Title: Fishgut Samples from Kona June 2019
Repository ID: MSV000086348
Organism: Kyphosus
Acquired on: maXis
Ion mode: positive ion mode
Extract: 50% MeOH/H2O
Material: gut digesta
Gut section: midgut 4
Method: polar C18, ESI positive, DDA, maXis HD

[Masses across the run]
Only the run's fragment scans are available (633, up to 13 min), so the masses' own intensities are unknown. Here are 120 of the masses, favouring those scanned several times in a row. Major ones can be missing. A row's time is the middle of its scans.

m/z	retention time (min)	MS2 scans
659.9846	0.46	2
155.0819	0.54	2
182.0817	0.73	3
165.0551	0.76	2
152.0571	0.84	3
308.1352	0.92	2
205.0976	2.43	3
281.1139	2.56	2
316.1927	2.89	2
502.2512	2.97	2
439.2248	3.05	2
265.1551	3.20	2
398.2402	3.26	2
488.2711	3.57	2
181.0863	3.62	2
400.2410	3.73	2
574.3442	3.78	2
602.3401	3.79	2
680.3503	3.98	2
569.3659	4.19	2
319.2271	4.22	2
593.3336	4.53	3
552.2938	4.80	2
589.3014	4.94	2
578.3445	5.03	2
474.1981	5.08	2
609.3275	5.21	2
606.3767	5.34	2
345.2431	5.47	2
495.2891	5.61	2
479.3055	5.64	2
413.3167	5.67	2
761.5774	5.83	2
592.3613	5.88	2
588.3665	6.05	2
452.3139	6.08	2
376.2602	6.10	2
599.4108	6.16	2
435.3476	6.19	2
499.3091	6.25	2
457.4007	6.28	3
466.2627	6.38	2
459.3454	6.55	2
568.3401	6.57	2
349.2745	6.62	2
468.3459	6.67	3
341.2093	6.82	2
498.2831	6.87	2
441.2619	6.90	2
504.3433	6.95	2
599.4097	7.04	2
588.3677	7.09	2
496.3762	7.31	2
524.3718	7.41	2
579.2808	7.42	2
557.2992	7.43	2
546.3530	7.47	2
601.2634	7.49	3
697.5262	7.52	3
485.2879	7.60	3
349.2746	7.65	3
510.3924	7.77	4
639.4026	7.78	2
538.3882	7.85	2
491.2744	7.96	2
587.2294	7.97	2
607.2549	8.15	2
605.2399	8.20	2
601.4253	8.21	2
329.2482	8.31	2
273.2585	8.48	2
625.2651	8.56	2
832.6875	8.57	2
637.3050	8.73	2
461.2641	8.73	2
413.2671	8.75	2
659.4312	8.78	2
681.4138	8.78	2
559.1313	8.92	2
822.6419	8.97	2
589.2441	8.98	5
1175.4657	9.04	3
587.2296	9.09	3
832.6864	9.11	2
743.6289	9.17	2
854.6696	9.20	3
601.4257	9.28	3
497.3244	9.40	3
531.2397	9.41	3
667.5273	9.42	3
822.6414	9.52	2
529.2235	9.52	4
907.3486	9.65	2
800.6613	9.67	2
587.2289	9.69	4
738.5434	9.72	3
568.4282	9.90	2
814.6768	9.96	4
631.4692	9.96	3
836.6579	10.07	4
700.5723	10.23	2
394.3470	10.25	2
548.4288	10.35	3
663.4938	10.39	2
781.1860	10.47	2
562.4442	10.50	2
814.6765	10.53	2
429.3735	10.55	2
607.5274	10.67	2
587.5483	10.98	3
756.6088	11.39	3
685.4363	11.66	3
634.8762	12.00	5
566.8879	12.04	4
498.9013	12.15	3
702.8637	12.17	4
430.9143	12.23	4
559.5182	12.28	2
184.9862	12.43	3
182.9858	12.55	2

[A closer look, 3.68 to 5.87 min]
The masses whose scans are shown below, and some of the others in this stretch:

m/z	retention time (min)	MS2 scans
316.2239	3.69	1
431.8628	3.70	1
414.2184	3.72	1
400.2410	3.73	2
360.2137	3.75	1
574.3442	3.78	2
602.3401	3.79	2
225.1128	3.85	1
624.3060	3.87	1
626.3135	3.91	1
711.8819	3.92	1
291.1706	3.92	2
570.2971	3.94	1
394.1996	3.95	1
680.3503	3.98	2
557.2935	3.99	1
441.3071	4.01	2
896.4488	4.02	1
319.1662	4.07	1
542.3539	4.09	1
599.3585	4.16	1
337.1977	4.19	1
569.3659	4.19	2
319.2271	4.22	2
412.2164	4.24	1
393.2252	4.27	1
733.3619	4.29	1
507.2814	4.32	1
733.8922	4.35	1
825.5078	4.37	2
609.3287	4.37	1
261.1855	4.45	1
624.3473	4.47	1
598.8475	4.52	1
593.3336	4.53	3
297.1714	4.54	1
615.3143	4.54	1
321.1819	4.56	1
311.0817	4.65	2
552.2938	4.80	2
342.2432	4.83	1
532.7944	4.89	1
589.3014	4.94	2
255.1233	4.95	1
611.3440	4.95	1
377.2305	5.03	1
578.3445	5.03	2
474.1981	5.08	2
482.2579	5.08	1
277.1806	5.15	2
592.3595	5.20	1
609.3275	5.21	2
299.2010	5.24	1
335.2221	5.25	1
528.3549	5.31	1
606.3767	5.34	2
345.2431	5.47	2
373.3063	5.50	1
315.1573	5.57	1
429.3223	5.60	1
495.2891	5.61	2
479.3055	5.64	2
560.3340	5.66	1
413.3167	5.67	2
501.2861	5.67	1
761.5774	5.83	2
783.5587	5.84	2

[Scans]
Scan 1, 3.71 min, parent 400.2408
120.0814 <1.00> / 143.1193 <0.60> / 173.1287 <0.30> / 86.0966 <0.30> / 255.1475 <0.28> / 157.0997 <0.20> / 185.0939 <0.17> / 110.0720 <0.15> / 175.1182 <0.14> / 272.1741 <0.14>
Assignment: Small ions: 120.0814 C8H10N+, 86.0966 C5H12N+. Possible markers: 120.0814 (phenylalanine immonium), 86.0966 (leucine or isoleucine immonium).

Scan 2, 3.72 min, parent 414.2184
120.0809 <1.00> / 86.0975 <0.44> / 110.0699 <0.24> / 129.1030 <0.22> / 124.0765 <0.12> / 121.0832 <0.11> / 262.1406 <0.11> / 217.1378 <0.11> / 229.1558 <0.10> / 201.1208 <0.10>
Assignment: Small ions: 129.1030 C6H13N2O+, 124.0765 C7H10NO+, 120.0809 C8H10N+. Possible markers: 120.0809 (phenylalanine immonium).

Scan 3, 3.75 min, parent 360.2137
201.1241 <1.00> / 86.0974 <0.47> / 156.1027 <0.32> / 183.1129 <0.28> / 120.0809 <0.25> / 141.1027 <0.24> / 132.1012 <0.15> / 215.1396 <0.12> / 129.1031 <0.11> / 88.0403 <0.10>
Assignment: Likely formula C16H29N3O6 ([M+H]+, ion C16H30N3O6+). Confidence 0.97.
Assigned peaks: 215.1396: C10H19N2O3+ | 201.1241: C9H17N2O3+ | 183.1129: C9H15N2O2+ | 156.1027: C8H14NO2+ | 141.1027: C7H13N2O+ | 129.1031: C6H13N2O+ | 120.0809: C8H10N+ | 88.0403: C3H6NO2+ | 86.0974: C5H12N+

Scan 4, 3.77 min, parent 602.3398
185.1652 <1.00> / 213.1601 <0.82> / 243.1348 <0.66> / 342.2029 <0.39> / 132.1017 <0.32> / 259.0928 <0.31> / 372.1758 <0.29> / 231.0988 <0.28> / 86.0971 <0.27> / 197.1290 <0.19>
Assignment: Likely formula C27H47N5O10 ([M+H]+, ion C27H48N5O10+). Confidence 0.99.
Assigned peaks: 342.2029: C16H28N3O5+ | 259.0928: C10H15N2O6+ | 243.1348: C11H19N2O4+ | 231.0988: C9H15N2O5+ | 213.1601: C11H21N2O2+ | 197.1290: C10H17N2O2+ | 185.1652: C10H21N2O+ | 132.1017: C6H14NO2+ | 86.0971: C5H12N+

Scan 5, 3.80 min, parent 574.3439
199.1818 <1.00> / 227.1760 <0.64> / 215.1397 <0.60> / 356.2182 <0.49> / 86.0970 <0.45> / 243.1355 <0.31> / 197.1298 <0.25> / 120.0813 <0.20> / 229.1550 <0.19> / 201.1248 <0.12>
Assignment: Likely formula C26H47N5O9 ([M+H]+, ion C26H48N5O9+). Confidence 0.98.
Assigned peaks: 356.2182: C17H30N3O5+ | 243.1355: C11H19N2O4+ | 229.1550: C11H21N2O3+ | 227.1760: C12H23N2O2+ | 215.1397: C10H19N2O3+ | 201.1248: C9H17N2O3+ | 199.1818: C11H23N2O+ | 197.1298: C10H17N2O2+ | 120.0813: C8H10N+ | 86.0970: C5H12N+

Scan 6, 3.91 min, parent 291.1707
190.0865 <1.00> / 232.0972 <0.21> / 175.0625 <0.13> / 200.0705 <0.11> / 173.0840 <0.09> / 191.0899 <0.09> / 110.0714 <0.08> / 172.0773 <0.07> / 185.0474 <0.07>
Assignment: Likely formula C16H23N2O3 ([M]+, ion C16H23N2O3+). Confidence 0.88.
Assigned peaks: 232.0972: C13H14NO3+ (loss of C3H9N) | 190.0865: C11H12NO2+ | 175.0625: C10H9NO2+•
Candidates for C16H23N2O3 [M]+, with the chance of each: COC(=O)C(Cc1c[nH]c2ccc(OC)cc12)[N+](C)(C)C (in silico) 21% | not listed 79%

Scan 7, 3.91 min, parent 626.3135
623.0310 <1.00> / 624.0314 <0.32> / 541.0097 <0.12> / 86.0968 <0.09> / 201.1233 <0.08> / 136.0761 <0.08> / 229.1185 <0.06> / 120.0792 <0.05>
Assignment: Small ions: 136.0761 C8H10NO+, 86.0968 C5H12N+.

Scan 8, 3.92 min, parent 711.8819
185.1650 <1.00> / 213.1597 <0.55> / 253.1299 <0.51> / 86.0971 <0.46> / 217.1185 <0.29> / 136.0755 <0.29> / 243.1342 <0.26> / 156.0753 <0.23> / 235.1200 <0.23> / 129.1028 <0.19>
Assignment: Small ions: 129.1028 C6H13N2O+, 86.0971 C5H12N+. Possible markers: 86.0971 (leucine or isoleucine immonium).

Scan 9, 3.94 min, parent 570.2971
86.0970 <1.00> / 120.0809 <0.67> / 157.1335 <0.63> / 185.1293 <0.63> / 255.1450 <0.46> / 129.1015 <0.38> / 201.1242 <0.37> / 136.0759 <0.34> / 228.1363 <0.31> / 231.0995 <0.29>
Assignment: Small ions: 120.0809 C8H10N+, 86.0970 C5H12N+. Possible markers: 120.0809 (phenylalanine immonium), 86.0970 (leucine or isoleucine immonium).

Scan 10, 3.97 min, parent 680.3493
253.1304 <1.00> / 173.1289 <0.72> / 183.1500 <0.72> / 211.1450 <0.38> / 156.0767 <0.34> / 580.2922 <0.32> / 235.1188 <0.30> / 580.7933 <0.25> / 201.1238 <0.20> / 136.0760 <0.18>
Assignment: Small ions: 173.1289 C8H17N2O2+, 156.0767 C6H10N3O2+, 136.0760 C8H10NO+. Possible markers: 136.0760 (tyrosine immonium).

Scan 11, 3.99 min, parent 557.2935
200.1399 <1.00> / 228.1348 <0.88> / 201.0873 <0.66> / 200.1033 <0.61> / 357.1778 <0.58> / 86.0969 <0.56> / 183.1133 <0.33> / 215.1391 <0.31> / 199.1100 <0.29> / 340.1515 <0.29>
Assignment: Small ions: 86.0969 C5H12N+. Possible markers: 86.0969 (leucine or isoleucine immonium).

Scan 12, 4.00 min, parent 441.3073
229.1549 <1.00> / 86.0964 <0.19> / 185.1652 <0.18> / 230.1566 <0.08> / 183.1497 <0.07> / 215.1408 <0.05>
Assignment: Likely formula C22H40N4O5 ([M+H]+, ion C22H41N4O5+). Confidence 0.97.
Assigned peaks: 229.1549: C11H21N2O3+ | 185.1652: C10H21N2O+ | 183.1497: C10H19N2O+ | 86.0964: C5H12N+

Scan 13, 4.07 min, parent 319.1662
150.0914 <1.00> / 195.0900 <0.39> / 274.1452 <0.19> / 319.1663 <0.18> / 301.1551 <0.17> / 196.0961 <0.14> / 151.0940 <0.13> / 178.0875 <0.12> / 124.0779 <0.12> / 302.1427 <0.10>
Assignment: Likely formula C17H22N2O4 ([M+H]+, ion C17H23N2O4+). A better scan would help confirm this. Confidence 0.82.
Assigned peaks: 319.1663: C17H23N2O4+ (precursor) | 301.1551: C17H21N2O3+ (loss of H2O) | 274.1452: C16H20NO3+ (loss of CH3NO) | 195.0900: C10H13NO3+• | 178.0875: C10H12NO2+ | 150.0914: C9H12NO+

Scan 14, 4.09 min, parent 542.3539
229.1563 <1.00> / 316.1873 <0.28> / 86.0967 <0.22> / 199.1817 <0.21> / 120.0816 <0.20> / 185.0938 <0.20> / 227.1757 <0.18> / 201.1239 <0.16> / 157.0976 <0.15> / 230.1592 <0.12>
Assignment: Likely formula C26H47N5O7 ([M+H]+, ion C26H48N5O7+). Confidence 0.96.
Assigned peaks: 316.1873: C14H26N3O5+ | 229.1563: C11H21N2O3+ | 227.1757: C12H23N2O2+ | 201.1239: C9H17N2O3+ | 199.1817: C11H23N2O+ | 157.0976: C7H13N2O2+ | 120.0816: C8H10N+ | 86.0967: C5H12N+

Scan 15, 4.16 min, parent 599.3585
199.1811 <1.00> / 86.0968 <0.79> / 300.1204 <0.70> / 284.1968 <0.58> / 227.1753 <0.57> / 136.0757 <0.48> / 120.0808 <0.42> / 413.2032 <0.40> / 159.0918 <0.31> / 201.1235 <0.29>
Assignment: Small ions: 159.0918 C10H11N2+, 120.0808 C8H10N+, 86.0968 C5H12N+. Possible markers: 159.0918 (tryptophan immonium), 120.0808 (phenylalanine immonium), 86.0968 (leucine or isoleucine immonium).

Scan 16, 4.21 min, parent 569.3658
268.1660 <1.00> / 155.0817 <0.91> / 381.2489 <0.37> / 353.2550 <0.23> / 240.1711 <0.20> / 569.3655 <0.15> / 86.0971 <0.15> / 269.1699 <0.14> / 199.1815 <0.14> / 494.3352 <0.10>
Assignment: Likely formula C27H48N6O7 ([M+H]+, ion C27H49N6O7+). Confidence 0.96.
Assigned peaks: 569.3655: C27H49N6O7+ (precursor) | 494.3352: C25H44N5O5+ (loss of C2H5NO2) | 268.1660: C13H22N3O3+ | 240.1711: C12H22N3O2+ | 199.1815: C11H23N2O+ | 155.0817: C7H11N2O2+ | 86.0971: C5H12N+

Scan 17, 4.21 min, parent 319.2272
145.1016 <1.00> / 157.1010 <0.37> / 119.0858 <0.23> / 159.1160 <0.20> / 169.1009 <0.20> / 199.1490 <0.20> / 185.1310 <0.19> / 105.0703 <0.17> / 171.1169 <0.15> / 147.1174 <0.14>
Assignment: Likely formula C20H30O3 ([M+H]+, ion C20H31O3+). Confidence 0.79.
Assigned peaks: 199.1490: C15H19+ | 171.1169: C13H15+ | 169.1009: C13H13+ | 157.1010: C12H13+ | 147.1174: C11H15+ | 145.1016: C11H13+ | 119.0858: C9H11+ | 105.0703: C8H9+

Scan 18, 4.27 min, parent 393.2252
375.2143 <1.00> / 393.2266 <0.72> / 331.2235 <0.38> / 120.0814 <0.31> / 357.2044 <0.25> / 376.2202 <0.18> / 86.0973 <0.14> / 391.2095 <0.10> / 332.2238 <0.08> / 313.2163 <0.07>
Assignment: Ranked ion formulas (unconfirmed): C17H33N2O8+ 0.18. Precursor loses H2O to 375.2143, 2 H2O to 357.2044. Small ions: 120.0814 C8H10N+, 86.0973 C5H12N+. Possible markers: 120.0814 (phenylalanine immonium).

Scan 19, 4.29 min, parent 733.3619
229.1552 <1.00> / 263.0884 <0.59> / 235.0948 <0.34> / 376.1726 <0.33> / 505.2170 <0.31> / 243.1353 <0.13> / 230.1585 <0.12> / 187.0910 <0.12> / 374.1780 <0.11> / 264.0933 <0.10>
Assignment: Unassigned.

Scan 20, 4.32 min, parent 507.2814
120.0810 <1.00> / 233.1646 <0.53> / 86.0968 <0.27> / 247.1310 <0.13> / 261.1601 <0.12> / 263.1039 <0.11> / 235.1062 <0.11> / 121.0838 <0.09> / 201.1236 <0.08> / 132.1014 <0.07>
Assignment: Likely formula C25H38N4O7 ([M+H]+, ion C25H39N4O7+). Confidence 0.98. Class: Polypeptides.
Assigned peaks: 263.1039: C13H15N2O4+ | 261.1601: C15H21N2O2+ | 233.1646: C14H21N2O+ | 201.1236: C9H17N2O3+ | 132.1014: C6H14NO2+ | 120.0810: C8H10N+ | 86.0968: C5H12N+

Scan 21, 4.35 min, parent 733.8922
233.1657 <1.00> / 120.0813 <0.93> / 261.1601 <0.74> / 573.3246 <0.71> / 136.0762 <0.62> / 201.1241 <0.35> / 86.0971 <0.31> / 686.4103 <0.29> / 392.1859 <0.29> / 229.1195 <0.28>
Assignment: Small ions: 136.0762 C8H10NO+, 120.0813 C8H10N+, 86.0971 C5H12N+. Possible markers: 136.0762 (tyrosine immonium), 120.0813 (phenylalanine immonium), 86.0971 (leucine or isoleucine immonium).

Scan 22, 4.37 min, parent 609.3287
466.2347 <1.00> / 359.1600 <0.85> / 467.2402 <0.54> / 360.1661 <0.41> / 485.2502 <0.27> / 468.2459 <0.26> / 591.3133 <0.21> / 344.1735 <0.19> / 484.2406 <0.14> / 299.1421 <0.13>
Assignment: Likely formula C33H44N4O7 ([M+H]+, ion C33H45N4O7+). Confidence 0.95. Class: Tetrapyrroles and derivatives.
Assigned peaks: 466.2347: C26H32N3O5+ | 359.1600: C19H23N2O5+ | 344.1735: C19H24N2O4+• | 299.1421: C20H17N3+•

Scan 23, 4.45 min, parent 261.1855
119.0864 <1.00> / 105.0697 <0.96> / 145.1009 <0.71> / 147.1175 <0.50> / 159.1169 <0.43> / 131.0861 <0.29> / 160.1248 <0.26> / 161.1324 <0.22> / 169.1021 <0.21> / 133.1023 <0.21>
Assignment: Composition C17H25O2+; not identified further. Confidence 0.99.
Assigned peaks: 161.1324: C12H17+ | 160.1248: C12H16+• | 159.1169: C12H15+ | 147.1175: C11H15+ | 145.1009: C11H13+ | 133.1023: C10H13+ | 131.0861: C10H11+ | 119.0864: C9H11+ | 105.0697: C8H9+

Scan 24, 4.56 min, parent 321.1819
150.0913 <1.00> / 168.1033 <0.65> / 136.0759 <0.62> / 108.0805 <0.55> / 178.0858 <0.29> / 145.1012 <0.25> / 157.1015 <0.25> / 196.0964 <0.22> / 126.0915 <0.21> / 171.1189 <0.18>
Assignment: Likely formula C17H24N2O4 ([M+H]+, ion C17H25N2O4+). Confidence 0.85.
Assigned peaks: 196.0964: C10H14NO3+ | 178.0858: C10H12NO2+ | 168.1033: C9H14NO2+ | 157.1015: C12H13+ | 150.0913: C9H12NO+ | 145.1012: C11H13+ | 136.0759: C8H10NO+ | 126.0915: C7H12NO+ | 108.0805: C7H10N+

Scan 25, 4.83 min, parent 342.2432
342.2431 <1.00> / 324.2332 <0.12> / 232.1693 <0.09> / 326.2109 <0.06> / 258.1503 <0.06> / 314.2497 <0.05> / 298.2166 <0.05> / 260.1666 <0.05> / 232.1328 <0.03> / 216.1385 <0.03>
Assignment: Likely formula C22H31NO2 ([M+H]+, ion C22H32NO2+). Confidence 0.86.
Assigned peaks: 342.2431: C22H32NO2+ (precursor) | 326.2109: C21H28NO2+ (loss of CH4) | 324.2332: C22H30NO+ (loss of H2O) | 314.2497: C21H32NO+ (loss of CO) | 298.2166: C20H28NO+ (loss of C2H4O) | 258.1503: C16H20NO2+ (loss of C6H12) | 232.1693: C15H22NO+ | 232.1328: C14H18NO2+ | 216.1385: C14H18NO+

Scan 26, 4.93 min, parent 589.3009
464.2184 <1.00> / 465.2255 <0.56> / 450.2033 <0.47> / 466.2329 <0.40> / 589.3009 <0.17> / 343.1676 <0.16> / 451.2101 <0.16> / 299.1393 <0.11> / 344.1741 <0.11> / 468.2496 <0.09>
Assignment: Likely formula C33H40N4O6 ([M+H]+, ion C33H41N4O6+). Confidence 0.96. Class: Tetrapyrroles and derivatives.
Assigned peaks: 589.3009: C33H41N4O6+ (precursor) | 468.2496: C26H34N3O5+ | 466.2329: C26H32N3O5+ | 465.2255: C26H31N3O5+• | 464.2184: C26H30N3O5+ | 451.2101: C25H29N3O5+• | 450.2033: C25H28N3O5+ | 344.1741: C19H24N2O4+• | 343.1676: C19H23N2O4+ | 299.1393: C17H19N2O3+
Candidates for C33H40N4O6 [M+H]+, with the chance of each: CC=C1C(=CC2=NC(=Cc3[nH]c(CC4NC(=O)C(CC)=C4C)c(C)c3CCC(=O)O)C(CCC(=O)O)=C2C)NC(=O)C1C (in silico) 13% | not listed 87%

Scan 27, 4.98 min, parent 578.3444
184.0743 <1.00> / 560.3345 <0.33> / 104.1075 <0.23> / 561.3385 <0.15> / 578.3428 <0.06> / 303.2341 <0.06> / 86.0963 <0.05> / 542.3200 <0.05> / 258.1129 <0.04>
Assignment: Likely formula C28H52NO9P ([M+H]+, ion C28H53NO9P+). Confidence 0.98. Class: Glycerophospholipids.
Assigned peaks: 578.3428: C28H53NO9P+ (precursor) | 560.3345: C28H51NO8P+ (loss of H2O) | 303.2341: C20H31O2+ | 258.1129: C15H16NO3+ | 184.0743: C5H15NO4P+ | 104.1075: C5H14NO+ | 86.0963: C5H12N+

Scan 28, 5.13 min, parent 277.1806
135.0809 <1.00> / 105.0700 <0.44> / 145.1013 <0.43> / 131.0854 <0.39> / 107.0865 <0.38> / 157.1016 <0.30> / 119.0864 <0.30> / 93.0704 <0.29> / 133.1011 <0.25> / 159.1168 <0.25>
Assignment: Composition C17H25O3+; not identified further. Confidence 1.00.
Assigned peaks: 159.1168: C12H15+ | 157.1016: C12H13+ | 145.1013: C11H13+ | 135.0809: C9H11O+ | 133.1011: C10H13+ | 131.0854: C10H11+ | 119.0864: C9H11+ | 107.0865: C8H11+ | 105.0700: C8H9+ | 93.0704: C7H9+
Candidates for C17H24O3 [M+H]+, with the chance of each: CC12CC34CCC5OC(=O)CCC5(C)C3C(CC1C4)O2 18% | CC#CCC(C)C(O)C=CC1C(C)CC2OC(=O)CC21 6% | not listed 76%

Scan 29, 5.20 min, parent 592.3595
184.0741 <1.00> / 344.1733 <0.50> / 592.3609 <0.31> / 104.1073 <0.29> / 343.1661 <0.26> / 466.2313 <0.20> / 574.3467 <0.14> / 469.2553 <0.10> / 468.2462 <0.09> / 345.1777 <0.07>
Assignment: Ranked ion formulas (unconfirmed): C31H50N3O8+ 0.46. Small ions: 104.1073 C5H14NO+. Possible markers: 104.1073 (choline).

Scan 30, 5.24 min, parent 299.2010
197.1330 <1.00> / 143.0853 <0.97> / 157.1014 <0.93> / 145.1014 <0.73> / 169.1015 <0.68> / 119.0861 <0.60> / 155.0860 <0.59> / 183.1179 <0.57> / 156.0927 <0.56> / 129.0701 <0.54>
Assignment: Composition C20H27O2+; not identified further. Confidence 1.00.
Assigned peaks: 197.1330: C15H17+ | 183.1179: C14H15+ | 169.1015: C13H13+ | 157.1014: C12H13+ | 155.0860: C12H11+ | 145.1014: C11H13+ | 143.0853: C11H11+ | 129.0701: C10H9+ | 119.0861: C9H11+

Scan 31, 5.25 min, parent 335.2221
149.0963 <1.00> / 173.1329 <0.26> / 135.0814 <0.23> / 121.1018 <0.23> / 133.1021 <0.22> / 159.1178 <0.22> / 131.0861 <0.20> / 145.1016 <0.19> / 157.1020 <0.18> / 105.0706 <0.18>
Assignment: Composition C20H31O4+; not identified further. Confidence 1.00.
Assigned peaks: 173.1329: C13H17+ | 159.1178: C12H15+ | 157.1020: C12H13+ | 149.0963: C10H13O+ | 145.1016: C11H13+ | 135.0814: C9H11O+ | 133.1021: C10H13+ | 131.0861: C10H11+ | 121.1018: C9H13+ | 105.0706: C8H9+

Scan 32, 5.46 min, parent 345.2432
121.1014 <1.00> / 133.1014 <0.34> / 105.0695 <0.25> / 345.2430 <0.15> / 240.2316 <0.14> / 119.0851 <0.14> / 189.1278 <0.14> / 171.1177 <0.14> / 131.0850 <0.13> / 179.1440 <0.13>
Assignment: Composition C22H33O3+; not identified further. Confidence 0.99.
Assigned peaks: 345.2430: C22H33O3+ (precursor) | 189.1278: C13H17O+ | 179.1440: C12H19O+ | 171.1177: C13H15+ | 133.1014: C10H13+ | 131.0850: C10H11+ | 121.1014: C9H13+ | 119.0851: C9H11+ | 105.0695: C8H9+

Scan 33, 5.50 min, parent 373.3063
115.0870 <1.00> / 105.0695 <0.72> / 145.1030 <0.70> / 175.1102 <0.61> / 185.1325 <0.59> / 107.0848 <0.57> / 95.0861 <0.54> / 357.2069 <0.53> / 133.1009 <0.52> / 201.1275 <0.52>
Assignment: Small ions: 133.1009 C10H13+, 115.0870 C5H11N2O+, 105.0695 C8H9+, 95.0861 C7H11+.

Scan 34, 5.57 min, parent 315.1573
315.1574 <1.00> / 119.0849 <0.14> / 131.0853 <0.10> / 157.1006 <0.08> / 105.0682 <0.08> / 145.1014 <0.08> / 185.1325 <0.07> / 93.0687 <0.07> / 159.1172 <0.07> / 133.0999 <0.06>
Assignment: Composition C17H24NaO4+; not identified further. Confidence 0.91.
Assigned peaks: 315.1574: C17H24NaO4+ (precursor) | 185.1325: C14H17+ | 159.1172: C12H15+ | 145.1014: C11H13+ | 131.0853: C10H11+ | 119.0849: C9H11+

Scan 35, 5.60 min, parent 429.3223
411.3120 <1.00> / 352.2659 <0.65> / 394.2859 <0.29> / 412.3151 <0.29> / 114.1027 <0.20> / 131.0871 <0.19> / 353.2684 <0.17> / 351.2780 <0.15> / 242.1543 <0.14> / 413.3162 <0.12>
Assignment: Likely formula C25H40N4O2 ([M+H]+, ion C25H41N4O2+). Confidence 0.75.
Assigned peaks: 411.3120: C25H39N4O+ (loss of H2O) | 394.2859: C25H36N3O+ (loss of H2O + NH3) | 352.2659: C24H34NO+ (loss of CH7N3O) | 351.2780: C19H35N4O2+ (loss of C6H6) | 242.1543: C16H20NO+ | 114.1027: C5H12N3+

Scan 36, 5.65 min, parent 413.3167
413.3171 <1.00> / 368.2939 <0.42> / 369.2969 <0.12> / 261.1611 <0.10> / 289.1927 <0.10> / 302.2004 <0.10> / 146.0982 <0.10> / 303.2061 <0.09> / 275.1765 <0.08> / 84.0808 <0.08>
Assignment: Tentative composition C26H41N2O2+. This ion alone may not settle the call. Confidence 0.52.
Assigned peaks: 413.3171: C26H41N2O2+ (precursor) | 302.2004: C18H26N2O2+• | 289.1927: C17H25N2O2+ | 275.1765: C16H23N2O2+ | 261.1611: C15H21N2O2+ | 84.0808: C5H10N+

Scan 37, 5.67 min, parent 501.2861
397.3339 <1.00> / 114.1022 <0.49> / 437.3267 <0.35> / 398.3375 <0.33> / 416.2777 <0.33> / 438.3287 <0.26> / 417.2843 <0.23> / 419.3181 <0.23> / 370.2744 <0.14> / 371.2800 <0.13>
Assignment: Small ions: 114.1022 C5H12N3+.

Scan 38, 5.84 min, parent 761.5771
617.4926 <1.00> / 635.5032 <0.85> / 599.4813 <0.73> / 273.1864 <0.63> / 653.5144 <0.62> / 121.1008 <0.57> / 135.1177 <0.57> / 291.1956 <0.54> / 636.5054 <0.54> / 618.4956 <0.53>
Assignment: Small ions: 135.1177 C10H15+, 121.1008 C9H13+.

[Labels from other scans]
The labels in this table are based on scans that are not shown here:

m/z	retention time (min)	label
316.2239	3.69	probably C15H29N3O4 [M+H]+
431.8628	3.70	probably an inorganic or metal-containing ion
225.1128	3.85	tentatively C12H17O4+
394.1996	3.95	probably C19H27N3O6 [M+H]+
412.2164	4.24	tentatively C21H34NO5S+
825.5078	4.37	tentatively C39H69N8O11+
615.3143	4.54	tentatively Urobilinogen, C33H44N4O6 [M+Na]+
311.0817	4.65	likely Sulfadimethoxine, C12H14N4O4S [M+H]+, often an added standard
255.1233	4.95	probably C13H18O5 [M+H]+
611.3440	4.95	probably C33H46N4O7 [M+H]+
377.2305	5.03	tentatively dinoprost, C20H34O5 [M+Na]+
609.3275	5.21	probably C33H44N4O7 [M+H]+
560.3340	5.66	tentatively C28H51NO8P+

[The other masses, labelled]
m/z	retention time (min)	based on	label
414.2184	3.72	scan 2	not assigned
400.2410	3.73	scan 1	not assigned
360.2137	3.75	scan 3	probably C16H29N3O6 [M+H]+
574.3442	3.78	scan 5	probably C26H47N5O9 [M+H]+
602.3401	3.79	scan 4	probably C27H47N5O10 [M+H]+
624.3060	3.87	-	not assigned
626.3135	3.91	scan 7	not assigned
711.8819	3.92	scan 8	not assigned
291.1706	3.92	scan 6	probably C16H23N2O3 [M]+
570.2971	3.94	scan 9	not assigned
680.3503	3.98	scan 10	not assigned
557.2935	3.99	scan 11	not assigned
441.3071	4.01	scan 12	probably C22H40N4O5 [M+H]+
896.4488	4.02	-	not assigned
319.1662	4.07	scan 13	probably C17H22N2O4 [M+H]+
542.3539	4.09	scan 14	probably C26H47N5O7 [M+H]+
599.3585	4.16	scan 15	not assigned
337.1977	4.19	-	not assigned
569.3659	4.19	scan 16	probably C27H48N6O7 [M+H]+
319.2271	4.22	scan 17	probably C20H30O3 [M+H]+
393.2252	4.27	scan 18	not assigned
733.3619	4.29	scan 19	not assigned
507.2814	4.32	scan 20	probably C25H38N4O7 [M+H]+
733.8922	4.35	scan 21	not assigned
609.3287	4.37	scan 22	probably C33H44N4O7 [M+H]+
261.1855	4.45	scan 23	C17H25O2+
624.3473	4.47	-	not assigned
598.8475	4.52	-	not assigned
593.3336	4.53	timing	probably [M+H]+ of the molecule that gives 615.3143 (tentatively Urobilinogen)
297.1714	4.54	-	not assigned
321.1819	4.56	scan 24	probably C17H24N2O4 [M+H]+
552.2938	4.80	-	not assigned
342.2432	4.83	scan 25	probably C22H31NO2 [M+H]+
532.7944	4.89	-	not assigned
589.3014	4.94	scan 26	probably C33H40N4O6 [M+H]+
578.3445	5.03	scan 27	probably C28H52NO9P [M+H]+
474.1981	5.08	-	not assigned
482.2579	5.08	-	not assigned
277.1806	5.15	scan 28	C17H25O3+
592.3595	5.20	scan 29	not assigned
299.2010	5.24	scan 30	C20H27O2+
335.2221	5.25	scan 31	C20H31O4+
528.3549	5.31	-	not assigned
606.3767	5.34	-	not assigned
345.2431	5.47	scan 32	C22H33O3+
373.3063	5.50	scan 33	not assigned
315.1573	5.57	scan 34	C17H24NaO4+
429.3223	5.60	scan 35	probably C25H40N4O2 [M+H]+
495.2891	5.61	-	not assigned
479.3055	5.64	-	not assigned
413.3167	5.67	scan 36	tentatively C26H41N2O2+
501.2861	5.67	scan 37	not assigned
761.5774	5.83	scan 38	not assigned
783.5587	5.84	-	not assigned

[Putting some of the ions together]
- At 4.54 min, 2 masses probably come from one molecule, tentatively Urobilinogen (C33H44N4O6): 615.3143 [M+Na]+ and 593.3336 [M+H]+.